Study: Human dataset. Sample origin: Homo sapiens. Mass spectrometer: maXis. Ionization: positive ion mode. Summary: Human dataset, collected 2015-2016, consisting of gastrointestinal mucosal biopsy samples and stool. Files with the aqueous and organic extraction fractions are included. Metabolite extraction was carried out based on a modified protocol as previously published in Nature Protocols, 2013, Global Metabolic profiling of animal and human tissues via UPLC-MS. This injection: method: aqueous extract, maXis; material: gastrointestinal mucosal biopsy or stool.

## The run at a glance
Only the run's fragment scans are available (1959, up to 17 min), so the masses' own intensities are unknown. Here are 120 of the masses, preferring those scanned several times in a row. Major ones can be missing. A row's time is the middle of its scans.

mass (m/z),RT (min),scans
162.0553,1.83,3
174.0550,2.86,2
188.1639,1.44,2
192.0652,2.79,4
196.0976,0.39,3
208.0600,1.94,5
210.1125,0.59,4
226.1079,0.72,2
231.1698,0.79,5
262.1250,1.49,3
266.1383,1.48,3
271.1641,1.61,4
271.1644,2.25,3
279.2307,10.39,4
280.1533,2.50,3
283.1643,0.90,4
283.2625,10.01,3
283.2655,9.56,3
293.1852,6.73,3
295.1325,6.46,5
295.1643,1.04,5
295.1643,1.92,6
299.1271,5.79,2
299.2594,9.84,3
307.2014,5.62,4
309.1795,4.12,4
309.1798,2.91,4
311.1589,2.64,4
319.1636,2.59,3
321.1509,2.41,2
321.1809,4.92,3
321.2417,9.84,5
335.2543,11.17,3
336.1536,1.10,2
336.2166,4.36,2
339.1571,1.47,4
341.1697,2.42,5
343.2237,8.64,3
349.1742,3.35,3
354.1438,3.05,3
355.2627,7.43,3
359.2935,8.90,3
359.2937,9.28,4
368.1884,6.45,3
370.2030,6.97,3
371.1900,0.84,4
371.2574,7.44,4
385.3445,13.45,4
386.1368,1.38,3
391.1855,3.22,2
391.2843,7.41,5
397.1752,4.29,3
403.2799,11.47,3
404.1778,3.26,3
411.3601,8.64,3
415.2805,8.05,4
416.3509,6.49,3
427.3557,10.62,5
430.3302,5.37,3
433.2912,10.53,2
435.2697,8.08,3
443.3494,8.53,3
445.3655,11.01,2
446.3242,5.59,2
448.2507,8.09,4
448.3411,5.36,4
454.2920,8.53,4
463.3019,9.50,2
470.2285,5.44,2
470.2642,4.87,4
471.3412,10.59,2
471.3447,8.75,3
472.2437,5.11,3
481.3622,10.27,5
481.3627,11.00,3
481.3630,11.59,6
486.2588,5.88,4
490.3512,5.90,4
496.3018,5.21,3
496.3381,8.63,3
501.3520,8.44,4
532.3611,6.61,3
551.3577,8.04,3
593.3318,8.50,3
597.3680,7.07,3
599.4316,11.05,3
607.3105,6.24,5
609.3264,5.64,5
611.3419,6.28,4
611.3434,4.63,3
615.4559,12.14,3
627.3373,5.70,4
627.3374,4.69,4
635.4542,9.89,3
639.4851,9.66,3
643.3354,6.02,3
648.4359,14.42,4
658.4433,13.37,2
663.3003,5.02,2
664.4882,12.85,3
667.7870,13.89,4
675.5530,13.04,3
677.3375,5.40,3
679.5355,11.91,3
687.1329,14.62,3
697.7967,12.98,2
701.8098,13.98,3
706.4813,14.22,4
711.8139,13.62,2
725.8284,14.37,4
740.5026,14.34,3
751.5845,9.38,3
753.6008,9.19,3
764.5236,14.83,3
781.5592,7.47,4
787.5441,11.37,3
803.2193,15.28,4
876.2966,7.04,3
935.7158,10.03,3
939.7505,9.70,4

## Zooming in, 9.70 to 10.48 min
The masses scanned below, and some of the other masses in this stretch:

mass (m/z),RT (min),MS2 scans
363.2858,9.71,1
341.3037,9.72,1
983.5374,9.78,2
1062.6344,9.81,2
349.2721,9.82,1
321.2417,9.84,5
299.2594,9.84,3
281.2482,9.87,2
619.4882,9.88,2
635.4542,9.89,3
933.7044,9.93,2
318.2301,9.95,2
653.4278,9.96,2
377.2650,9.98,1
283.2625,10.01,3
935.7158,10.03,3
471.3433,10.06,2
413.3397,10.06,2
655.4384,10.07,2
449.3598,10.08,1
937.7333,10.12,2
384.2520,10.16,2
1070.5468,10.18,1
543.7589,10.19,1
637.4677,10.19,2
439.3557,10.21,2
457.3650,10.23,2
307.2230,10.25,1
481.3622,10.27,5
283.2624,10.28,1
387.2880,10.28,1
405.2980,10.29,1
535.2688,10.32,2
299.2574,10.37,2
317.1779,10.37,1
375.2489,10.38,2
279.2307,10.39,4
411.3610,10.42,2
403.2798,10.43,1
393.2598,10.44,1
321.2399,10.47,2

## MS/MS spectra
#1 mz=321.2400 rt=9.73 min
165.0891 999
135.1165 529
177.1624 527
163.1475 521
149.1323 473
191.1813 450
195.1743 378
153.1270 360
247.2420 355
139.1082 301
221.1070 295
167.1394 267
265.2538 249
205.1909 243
Ion formula probably C20H33O3+. A better scan would help confirm this.

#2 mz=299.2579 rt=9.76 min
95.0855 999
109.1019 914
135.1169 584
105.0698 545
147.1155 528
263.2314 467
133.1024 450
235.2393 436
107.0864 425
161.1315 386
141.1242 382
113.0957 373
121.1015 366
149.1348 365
Ion formula C18H35O3+; adduct and structure open.

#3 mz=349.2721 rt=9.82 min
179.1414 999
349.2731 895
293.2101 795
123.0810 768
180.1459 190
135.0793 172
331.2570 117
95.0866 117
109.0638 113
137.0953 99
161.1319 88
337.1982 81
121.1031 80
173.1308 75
Likely formula C22H36O3 ([M+H]+, ion C22H37O3+). A better scan would help confirm this. (p = 0.78).
Annotated peaks: 349.2731 C22H37O3+ precursor; 293.2101 C18H29O3+; 161.1319 C12H17+; 137.0953 C9H13O+; 135.0793 C9H11O+; 123.0810 C8H11O+; 109.0638 C7H9O+

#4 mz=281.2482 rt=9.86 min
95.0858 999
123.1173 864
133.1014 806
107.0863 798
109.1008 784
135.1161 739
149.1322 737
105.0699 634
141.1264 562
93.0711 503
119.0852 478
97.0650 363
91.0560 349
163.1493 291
Ion formula probably C18H33O2+. (p = 0.76).
Annotated peaks: 149.1322 C11H17+; 141.1264 C9H17O+; 135.1161 C10H15+; 133.1014 C10H13+; 123.1173 C9H15+; 119.0852 C9H11+; 109.1008 C8H13+; 107.0863 C8H11+; 105.0699 C8H9+; 97.0650 C6H9O+; 95.0858 C7H11+

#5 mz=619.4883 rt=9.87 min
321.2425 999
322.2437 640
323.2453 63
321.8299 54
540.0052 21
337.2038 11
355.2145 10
Ion formula probably C36H68NaO6+. (p = 0.82).
Annotated peaks: 321.2425 C20H33O3+

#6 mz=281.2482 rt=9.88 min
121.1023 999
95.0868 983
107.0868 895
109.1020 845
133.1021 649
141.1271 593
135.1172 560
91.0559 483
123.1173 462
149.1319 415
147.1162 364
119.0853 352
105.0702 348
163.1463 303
Ion formula probably C18H33O2+. A better scan would help confirm this.

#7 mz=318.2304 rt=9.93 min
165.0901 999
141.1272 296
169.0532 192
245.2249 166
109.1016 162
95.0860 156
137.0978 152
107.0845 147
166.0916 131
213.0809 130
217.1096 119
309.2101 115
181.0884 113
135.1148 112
By mass alone: 109.1016 C8H13+, 107.0845 C8H11+, 95.0860 C7H11+. No formula scored well. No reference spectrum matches.

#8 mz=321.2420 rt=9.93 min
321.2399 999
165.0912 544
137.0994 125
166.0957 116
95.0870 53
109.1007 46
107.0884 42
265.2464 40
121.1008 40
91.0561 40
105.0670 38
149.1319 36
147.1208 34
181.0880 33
Ion formula C20H33O3+; adduct and structure open. (p = 0.97).
Annotated peaks: 321.2399 C20H33O3+ precursor; 165.0912 C10H13O2+; 149.1319 C11H17+; 121.1008 C9H13+; 109.1007 C8H13+

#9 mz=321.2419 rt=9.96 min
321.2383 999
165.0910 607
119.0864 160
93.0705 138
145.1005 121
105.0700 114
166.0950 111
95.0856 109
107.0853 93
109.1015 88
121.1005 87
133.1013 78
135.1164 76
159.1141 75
Ranked ion formulas (unconfirmed): C20H33O3+, score 0.63. If C20H33O3+: fragments: 165.0910 C10H13O2+, 145.1005 C11H13+, 135.1164 C10H15+, 133.1013 C10H13+, 121.1005 C9H13+, 109.1015 C8H13+, 107.0853 C8H11+, 105.0700 C8H9+, 95.0856 C7H11+, 93.0705 C7H9+. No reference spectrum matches.

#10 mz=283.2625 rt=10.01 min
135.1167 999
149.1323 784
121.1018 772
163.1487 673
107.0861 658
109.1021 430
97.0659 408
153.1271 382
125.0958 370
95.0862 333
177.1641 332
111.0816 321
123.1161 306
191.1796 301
Likely formula C18H34O2 ([M+H]+, ion C18H35O2+). (p = 0.91).
Annotated peaks: 153.1271 C10H17O+; 149.1323 C11H17+; 135.1167 C10H15+; 125.0958 C8H13O+; 123.1161 C9H15+; 121.1018 C9H13+; 107.0861 C8H11+; 95.0862 C7H11+

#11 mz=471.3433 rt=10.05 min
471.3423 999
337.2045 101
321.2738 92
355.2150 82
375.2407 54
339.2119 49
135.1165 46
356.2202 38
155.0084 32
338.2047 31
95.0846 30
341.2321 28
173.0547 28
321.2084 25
Ion formula probably C28H48NaO4+. Another ion of the same compound would help confirm this.

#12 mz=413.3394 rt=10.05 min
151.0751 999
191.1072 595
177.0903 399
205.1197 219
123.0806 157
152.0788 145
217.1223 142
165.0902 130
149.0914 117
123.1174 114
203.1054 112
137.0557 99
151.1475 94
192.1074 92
Ion formula probably C28H45O2+. A better scan would help confirm this. (p = 0.81).
Candidates for C28H44O2 [M+H]+, with the chance of each: CC(C)=CCCC(C)CCCC(C)=CCCC1(C)CCc2cc(O)c(C)c(C)c2O1, p=0.10; CC(C)CCCC(C)C1CCC2C3CCC4=CC(=O)C(=CO)CC4(C)C3CCC12C, p=0.04; CC(=CCCC1(C)CCc2c(C)c(O)cc(C)c2O1)CCC=C(C)CCCC(C)C, p=0.03; something else, p=0.83
Annotated peaks: 217.1223 C14H17O2+; 203.1054 C13H15O2+; 191.1072 C12H15O2+; 177.0903 C11H13O2+; 165.0902 C10H13O2+; 151.1475 C11H19+; 151.0751 C9H11O2+; 123.1174 C9H15+; 123.0806 C8H11O+

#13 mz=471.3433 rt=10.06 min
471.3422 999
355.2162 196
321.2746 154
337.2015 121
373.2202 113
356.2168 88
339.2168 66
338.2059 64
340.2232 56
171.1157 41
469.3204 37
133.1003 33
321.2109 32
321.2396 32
Ion formula probably C28H48NaO4+. Another ion of the same compound would help confirm this.

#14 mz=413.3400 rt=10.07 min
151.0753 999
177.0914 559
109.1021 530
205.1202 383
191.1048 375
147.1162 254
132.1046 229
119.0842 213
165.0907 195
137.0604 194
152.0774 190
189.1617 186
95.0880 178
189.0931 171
Ion formula probably C28H45O2+.

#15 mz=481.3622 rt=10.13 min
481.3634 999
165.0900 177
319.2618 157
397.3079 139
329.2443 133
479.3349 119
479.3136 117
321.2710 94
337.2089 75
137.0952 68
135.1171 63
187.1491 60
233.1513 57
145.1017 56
By mass alone: 145.1017 C11H13+, 135.1171 C10H15+. Ranked ion formulas (unconfirmed): C27H49N2O5+, score 0.32. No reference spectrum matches.

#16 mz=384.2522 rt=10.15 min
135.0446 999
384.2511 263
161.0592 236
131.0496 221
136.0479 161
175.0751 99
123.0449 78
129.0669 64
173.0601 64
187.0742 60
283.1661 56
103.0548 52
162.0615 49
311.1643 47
Formula C24H33NO3, ion [M+H]+. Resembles guineensine (CC(C)CNC(=O)C=CC=CCCCCCCC=Cc1ccc2c(c1)OCO2) but not peak for peak; possibly an isomer. Chain isomers are possible.
Annotated peaks: 384.2511 C24H34NO3+ precursor; 187.0742 C12H11O2+; 175.0751 C11H11O2+; 173.0601 C11H9O2+; 161.0592 C10H9O2+; 135.0446 C8H7O2+; 131.0496 C9H7O+; 123.0449 C7H7O2+; 103.0548 C8H7+

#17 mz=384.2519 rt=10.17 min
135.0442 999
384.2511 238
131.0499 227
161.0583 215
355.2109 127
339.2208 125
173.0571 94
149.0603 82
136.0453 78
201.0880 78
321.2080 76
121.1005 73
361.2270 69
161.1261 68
Likely guineensine, CC(C)CNC(=O)C=CC=CCCCCCCC=Cc1ccc2c(c1)OCO2 or a close isomer (C24H33NO3, [M+H]+). A better scan would help confirm this. (p = 0.81).
Candidates for C24H33NO3 [M+H]+, with the chance of each: guineensine, CC(C)CNC(=O)C=CC=CCCCCCCC=Cc1ccc2c(c1)OCO2, p=0.23; CCC(C)NC(=O)C=CC=CCCCCCCC=Cc1ccc2c(c1)OCO2, p=0.10; something else, p=0.67
Annotated peaks: 384.2511 C24H34NO3+ precursor; 339.2208 C22H29NO2+•; 149.0603 C9H9O2+; 135.0442 C8H7O2+; 131.0499 C9H7O+; 121.1005 C9H13+

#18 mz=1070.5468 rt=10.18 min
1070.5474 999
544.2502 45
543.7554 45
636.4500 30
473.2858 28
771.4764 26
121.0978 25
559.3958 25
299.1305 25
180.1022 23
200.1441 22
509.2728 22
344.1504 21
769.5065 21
Ion formula probably C57H77N9NaO8S+. Another ion of the same compound would help confirm this. (p = 0.83).
Annotated peaks: 1070.5474 C57H77N9NaO8S+ precursor; 200.1441 C14H18N+

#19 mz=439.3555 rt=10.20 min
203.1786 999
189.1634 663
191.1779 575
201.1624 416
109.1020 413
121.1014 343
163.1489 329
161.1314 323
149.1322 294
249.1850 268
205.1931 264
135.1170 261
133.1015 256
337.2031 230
Ion formula C30H47O2+; adduct and structure open. (p = 1.00). Class: Prenol lipids.
Annotated peaks: 249.1850 C16H25O2+; 203.1786 C15H23+; 189.1634 C14H21+; 163.1489 C12H19+; 161.1314 C12H17+; 149.1322 C11H17+; 135.1170 C10H15+; 133.1015 C10H13+; 121.1014 C9H13+; 109.1020 C8H13+

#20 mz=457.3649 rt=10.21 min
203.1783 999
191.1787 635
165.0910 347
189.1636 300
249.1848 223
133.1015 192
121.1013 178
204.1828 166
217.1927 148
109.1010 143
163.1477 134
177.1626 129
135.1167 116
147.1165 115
Ion formula C30H49O3+; adduct and structure open. (p = 1.00).
Annotated peaks: 249.1848 C16H25O2+; 203.1783 C15H23+; 191.1787 C14H23+; 189.1636 C14H21+; 177.1626 C13H21+; 165.0910 C10H13O2+; 163.1477 C12H19+; 147.1165 C11H15+; 135.1167 C10H15+; 133.1015 C10H13+; 121.1013 C9H13+; 109.1010 C8H13+

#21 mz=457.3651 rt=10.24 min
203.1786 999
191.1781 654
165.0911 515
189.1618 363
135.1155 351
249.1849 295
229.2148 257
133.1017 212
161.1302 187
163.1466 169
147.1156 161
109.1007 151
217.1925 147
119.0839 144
Tentatively Oleanolic acid, CC1(C)CCC2(C(=O)O)CCC3(C)C(=CCC4C5(C)CCC(O)C(C)(C)C5CCC43C)C2C1 or a related isomer (C30H48O3, [M+H]+). (p = 0.67).
Candidates for C30H48O3 [M+H]+, with the chance of each: Oleanolic acid, CC1(C)CCC2(C(=O)O)CCC3(C)C(=CCC4C5(C)CCC(O)C(C)(C)C5CCC43C)C2C1, p=0.20; Ursolic acid, CC1CCC2(C(=O)O)CCC3(C)C(=CCC4C5(C)CCC(O)C(C)(C)C5CCC43C)C2C1C, p=0.12; Katonic acid, CC1(C(=O)O)CCC2(C)CCC3(C)C(=CCC4C5(C)CCC(O)C(C)(C)C5CCC43C)C2C1, p=0.07; Ursolic acid (Malol), CC1CC(C(=O)O)C2CCC3(C)C(=CCC4C5(C)CCC(O)C(C)(C)C5CCC43C)C2C1C, p=0.05; Oleanolic Acid (Caryophyllin), CC1(C)CC(C(=O)O)C2CCC3(C)C(=CCC4C5(C)CCC(O)C(C)(C)C5CCC43C)C2C1, p=0.05; something else, p=0.51
Annotated peaks: 249.1849 C16H25O2+; 229.2148 C14H29O2+; 203.1786 C15H23+; 191.1781 C14H23+; 165.0911 C10H13O2+; 133.1017 C10H13+; 109.1007 C8H13+

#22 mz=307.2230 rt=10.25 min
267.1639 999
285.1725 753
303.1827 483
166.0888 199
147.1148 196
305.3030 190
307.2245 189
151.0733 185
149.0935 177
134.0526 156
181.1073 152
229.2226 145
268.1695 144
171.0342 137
No formula scored well. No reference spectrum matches.

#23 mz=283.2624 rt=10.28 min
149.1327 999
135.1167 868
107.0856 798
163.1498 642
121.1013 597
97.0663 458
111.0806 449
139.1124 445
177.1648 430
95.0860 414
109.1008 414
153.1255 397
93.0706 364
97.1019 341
Likely formula C18H34O2 ([M+H]+, ion C18H35O2+). (p = 0.91).
Annotated peaks: 149.1327 C11H17+; 139.1124 C9H15O+; 135.1167 C10H15+; 121.1013 C9H13+; 111.0806 C7H11O+; 109.1008 C8H13+; 107.0856 C8H11+; 97.1019 C7H13+; 95.0860 C7H11+; 93.0706 C7H9+

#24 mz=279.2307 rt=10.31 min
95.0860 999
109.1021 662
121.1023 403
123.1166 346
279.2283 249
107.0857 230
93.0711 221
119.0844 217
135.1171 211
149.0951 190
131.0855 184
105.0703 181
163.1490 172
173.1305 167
Tentatively the lipid FA 18:3 (C18H30O2, [M+H]+).

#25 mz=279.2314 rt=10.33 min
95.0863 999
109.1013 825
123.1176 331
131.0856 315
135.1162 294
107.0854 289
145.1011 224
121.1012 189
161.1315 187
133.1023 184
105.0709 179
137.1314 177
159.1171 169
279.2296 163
Tentatively the lipid FA 18:3 (C18H30O2, [M+H]+). (p = 0.53).
Annotated peaks: 279.2296 C18H31O2+ precursor; 161.1315 C12H17+; 145.1011 C11H13+; 137.1314 C10H17+; 135.1162 C10H15+; 131.0856 C10H11+; 123.1176 C9H15+; 121.1012 C9H13+; 109.1013 C8H13+; 107.0854 C8H11+; 95.0863 C7H11+

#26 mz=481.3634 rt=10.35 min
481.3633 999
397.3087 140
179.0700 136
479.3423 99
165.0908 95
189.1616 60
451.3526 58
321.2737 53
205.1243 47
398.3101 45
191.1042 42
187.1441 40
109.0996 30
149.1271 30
Mass differences fit CH2O to 451.3526. No formula scored well. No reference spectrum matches.

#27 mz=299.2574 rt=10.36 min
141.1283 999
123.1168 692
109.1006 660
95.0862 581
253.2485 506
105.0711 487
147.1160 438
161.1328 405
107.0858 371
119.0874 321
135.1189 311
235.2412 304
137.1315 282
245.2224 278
Ion formula probably C18H35O3+.

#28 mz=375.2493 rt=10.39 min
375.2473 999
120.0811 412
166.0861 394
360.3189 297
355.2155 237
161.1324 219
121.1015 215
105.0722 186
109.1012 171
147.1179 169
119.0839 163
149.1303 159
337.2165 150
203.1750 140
By mass alone: 161.1324 C12H17+, 121.1015 C9H13+, 120.0811 C8H10N+, 109.1012 C8H13+. No formula scored well. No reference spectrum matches.

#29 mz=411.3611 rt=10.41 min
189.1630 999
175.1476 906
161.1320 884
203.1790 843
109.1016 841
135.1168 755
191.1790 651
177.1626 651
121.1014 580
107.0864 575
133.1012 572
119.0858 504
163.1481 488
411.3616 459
Likely formula C29H46O ([M+H]+, ion C29H47O+). (p = 0.83).
Candidates for C29H46O [M+H]+, with the chance of each: CC1(C)CCC2CCC3(C)C(=CCC4C5(C)CCC(=O)C(C)(C)C5CCC43C)C2C1, p=0.26; CC1CCC2(C)CCC3(C)C(=CCC4C5(C)CCC(=O)C(C)C5CCC43C)C2C1C, p=0.03; something else, p=0.71
Annotated peaks: 411.3616 C29H47O+ precursor; 203.1790 C15H23+; 191.1790 C14H23+; 189.1630 C14H21+; 177.1626 C13H21+; 175.1476 C13H19+; 163.1481 C12H19+; 161.1320 C12H17+; 135.1168 C10H15+; 133.1012 C10H13+; 121.1014 C9H13+; 119.0858 C9H11+; 109.1016 C8H13+

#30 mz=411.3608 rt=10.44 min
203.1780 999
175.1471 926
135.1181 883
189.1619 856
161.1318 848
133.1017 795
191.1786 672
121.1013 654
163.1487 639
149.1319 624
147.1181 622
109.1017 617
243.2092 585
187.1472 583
Likely formula C29H46O ([M+H]+, ion C29H47O+). (p = 0.83). Class: Prenol lipids.
Candidates for C29H46O [M+H]+, with the chance of each: CC1(C)CCC2CCC3(C)C(=CCC4C5(C)CCC(=O)C(C)(C)C5CCC43C)C2C1, p=0.26; CC1CCC2(C)CCC3(C)C(=CCC4C5(C)CCC(=O)C(C)C5CCC43C)C2C1C, p=0.03; something else, p=0.71
Annotated peaks: 243.2092 C18H27+; 191.1786 C14H23+; 187.1472 C14H19+; 175.1471 C13H19+; 163.1487 C12H19+; 161.1318 C12H17+; 149.1319 C11H17+; 133.1017 C10H13+; 121.1013 C9H13+; 109.1017 C8H13+

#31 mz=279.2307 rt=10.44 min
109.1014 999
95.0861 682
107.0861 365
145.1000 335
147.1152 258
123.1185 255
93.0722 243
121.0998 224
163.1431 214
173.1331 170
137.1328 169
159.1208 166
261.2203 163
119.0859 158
Ion formula probably C18H31O2+. A better scan would help confirm this. (p = 0.83).
Annotated peaks: 261.2203 C18H29O+; 145.1000 C11H13+; 137.1328 C10H17+; 119.0859 C9H11+; 109.1014 C8H13+; 107.0861 C8H11+; 95.0861 C7H11+

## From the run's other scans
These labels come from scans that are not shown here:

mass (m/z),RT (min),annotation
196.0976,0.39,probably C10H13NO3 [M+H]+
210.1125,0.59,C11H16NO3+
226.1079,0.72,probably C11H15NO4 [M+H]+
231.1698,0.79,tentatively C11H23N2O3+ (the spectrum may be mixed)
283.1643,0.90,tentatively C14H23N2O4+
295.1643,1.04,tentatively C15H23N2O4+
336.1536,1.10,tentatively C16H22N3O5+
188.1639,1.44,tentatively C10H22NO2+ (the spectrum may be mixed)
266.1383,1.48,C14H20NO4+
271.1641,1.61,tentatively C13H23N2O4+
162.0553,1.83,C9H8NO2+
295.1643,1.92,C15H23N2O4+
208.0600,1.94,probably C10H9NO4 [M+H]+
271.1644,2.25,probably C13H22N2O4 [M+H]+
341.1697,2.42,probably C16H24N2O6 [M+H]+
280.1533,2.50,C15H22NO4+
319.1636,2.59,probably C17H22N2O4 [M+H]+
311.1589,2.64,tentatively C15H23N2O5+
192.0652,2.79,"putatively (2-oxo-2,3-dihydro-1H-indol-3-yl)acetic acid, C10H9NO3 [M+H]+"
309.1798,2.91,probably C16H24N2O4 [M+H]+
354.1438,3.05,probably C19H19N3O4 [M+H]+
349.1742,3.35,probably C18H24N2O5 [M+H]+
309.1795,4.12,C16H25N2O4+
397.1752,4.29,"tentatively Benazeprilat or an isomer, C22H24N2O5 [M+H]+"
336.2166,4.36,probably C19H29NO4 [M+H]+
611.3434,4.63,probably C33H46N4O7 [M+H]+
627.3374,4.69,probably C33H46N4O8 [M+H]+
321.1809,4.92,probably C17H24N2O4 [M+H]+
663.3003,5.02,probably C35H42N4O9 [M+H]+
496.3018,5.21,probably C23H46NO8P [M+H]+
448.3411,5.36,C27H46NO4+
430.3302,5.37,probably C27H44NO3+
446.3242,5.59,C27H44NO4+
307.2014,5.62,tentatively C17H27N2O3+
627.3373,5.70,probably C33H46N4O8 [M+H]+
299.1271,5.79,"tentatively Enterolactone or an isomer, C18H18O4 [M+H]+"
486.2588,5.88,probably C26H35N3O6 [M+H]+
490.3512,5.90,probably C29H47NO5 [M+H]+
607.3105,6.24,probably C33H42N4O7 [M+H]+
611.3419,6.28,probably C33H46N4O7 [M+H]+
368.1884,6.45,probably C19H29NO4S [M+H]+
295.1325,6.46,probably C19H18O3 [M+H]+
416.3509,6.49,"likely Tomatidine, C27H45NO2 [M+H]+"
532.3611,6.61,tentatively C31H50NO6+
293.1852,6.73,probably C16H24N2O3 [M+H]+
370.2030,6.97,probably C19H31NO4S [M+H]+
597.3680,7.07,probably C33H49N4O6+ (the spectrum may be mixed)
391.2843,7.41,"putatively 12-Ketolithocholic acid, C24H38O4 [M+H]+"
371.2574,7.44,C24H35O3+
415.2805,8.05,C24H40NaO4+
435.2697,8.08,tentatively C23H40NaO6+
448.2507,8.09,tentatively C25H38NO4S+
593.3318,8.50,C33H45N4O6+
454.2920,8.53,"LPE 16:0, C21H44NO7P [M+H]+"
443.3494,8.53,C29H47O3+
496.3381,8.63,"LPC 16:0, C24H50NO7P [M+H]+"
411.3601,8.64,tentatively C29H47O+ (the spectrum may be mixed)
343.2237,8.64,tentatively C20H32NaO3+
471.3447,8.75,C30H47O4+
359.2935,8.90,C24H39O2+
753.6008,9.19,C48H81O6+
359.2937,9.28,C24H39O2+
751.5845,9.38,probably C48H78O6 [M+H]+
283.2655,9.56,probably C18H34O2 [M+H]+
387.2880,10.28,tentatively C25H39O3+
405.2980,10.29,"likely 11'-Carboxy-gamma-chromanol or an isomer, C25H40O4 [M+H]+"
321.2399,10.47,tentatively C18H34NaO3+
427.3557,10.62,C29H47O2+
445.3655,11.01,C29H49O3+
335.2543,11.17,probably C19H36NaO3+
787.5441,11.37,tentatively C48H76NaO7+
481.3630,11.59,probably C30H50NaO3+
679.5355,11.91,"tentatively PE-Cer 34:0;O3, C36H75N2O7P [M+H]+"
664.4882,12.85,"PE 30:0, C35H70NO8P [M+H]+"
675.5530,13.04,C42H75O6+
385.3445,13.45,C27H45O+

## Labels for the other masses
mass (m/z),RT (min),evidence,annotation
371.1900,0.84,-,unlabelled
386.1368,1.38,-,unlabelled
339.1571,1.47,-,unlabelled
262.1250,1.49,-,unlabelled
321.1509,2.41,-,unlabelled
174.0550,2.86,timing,"probably [M+H-H2O]+ of the molecule that gives 192.0652 (putatively (2-oxo-2,3-dihydro-1H-indol-3-yl)acetic acid)"
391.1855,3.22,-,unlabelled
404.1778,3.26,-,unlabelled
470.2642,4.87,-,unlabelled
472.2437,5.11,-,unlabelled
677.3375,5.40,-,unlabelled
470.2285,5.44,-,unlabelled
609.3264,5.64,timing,probably [M+H-H2O]+ of the molecule that gives 627.3373 (C33H46N4O8)
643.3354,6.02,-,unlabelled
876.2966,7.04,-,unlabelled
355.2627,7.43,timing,probably [M+H-2H2O]+ of the molecule that gives 391.2843 (putatively 12-Ketolithocholic acid)
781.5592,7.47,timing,probably [2M+H]+ of the molecule that gives 391.2843 (putatively 12-Ketolithocholic acid)
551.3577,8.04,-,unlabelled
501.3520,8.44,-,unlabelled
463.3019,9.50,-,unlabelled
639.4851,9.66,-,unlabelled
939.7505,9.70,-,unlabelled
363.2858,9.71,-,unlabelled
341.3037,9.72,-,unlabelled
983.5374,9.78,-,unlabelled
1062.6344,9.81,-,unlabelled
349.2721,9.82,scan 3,probably C22H36O3 [M+H]+
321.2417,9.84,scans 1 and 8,tentatively C20H33O3+
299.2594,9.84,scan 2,probably C18H35O3+
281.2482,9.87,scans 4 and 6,tentatively C18H33O2+
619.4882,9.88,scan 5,tentatively C36H68NaO6+
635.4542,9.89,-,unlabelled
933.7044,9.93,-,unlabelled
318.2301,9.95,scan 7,unlabelled
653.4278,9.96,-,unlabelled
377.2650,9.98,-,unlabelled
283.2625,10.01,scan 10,probably C18H34O2 [M+H]+
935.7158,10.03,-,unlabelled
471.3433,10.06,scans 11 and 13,tentatively C28H48NaO4+
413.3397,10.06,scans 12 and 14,tentatively C28H45O2+
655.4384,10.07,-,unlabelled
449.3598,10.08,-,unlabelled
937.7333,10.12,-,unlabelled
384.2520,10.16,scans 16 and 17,"likely guineensine or an isomer, C24H33NO3 [M+H]+"
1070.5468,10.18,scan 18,tentatively C57H77N9NaO8S+
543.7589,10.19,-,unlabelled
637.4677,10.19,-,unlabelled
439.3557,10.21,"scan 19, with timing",probably [M+H-H2O]+ of the molecule that gives 457.3650 (tentatively Oleanolic acid or an isomer)
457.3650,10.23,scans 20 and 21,"tentatively Oleanolic acid or an isomer, C30H48O3 [M+H]+"
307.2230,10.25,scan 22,unlabelled
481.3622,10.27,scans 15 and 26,unlabelled
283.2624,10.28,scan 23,probably C18H34O2 [M+H]+
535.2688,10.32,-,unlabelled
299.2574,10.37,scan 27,tentatively C18H35O3+
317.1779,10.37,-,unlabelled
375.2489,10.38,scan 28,unlabelled
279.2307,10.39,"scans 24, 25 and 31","tentatively FA 18:3, C18H30O2 [M+H]+"
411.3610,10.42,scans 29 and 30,probably C29H46O [M+H]+
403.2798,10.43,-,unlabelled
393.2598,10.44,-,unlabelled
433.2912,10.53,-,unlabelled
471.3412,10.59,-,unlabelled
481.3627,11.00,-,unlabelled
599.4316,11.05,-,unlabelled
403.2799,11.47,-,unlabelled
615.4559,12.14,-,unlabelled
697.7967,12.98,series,"likely a PEG-type polymer or detergent, one of a series with steps of C2H4O"
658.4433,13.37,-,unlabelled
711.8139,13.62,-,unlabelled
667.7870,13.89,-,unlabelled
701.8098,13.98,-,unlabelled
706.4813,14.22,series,"likely a PEG-type polymer or detergent, one of a series with steps of C2H4O"
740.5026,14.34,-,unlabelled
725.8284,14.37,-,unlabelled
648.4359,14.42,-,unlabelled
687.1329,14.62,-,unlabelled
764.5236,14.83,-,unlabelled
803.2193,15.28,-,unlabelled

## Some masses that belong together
- At 2.79 min, 2 masses probably come from one molecule, putatively (2-oxo-2,3-dihydro-1H-indol-3-yl)acetic acid (C10H9NO3): 192.0652 [M+H]+ and 174.0550 [M+H-H2O]+.
- At 5.70 min, 2 masses probably come from one molecule, C33H46N4O8: 627.3373 [M+H]+ and 609.3264 [M+H-H2O]+.
- At 7.41 min, 3 masses probably come from one molecule, putatively 12-Ketolithocholic acid (C24H38O4): 391.2843 [M+H]+, 355.2627 [M+H-2H2O]+ and 781.5592 [2M+H]+.
- At 10.23 min, 2 masses probably come from one molecule, tentatively Oleanolic acid or an isomer (C30H48O3): 457.3650 [M+H]+ and 439.3557 [M+H-H2O]+.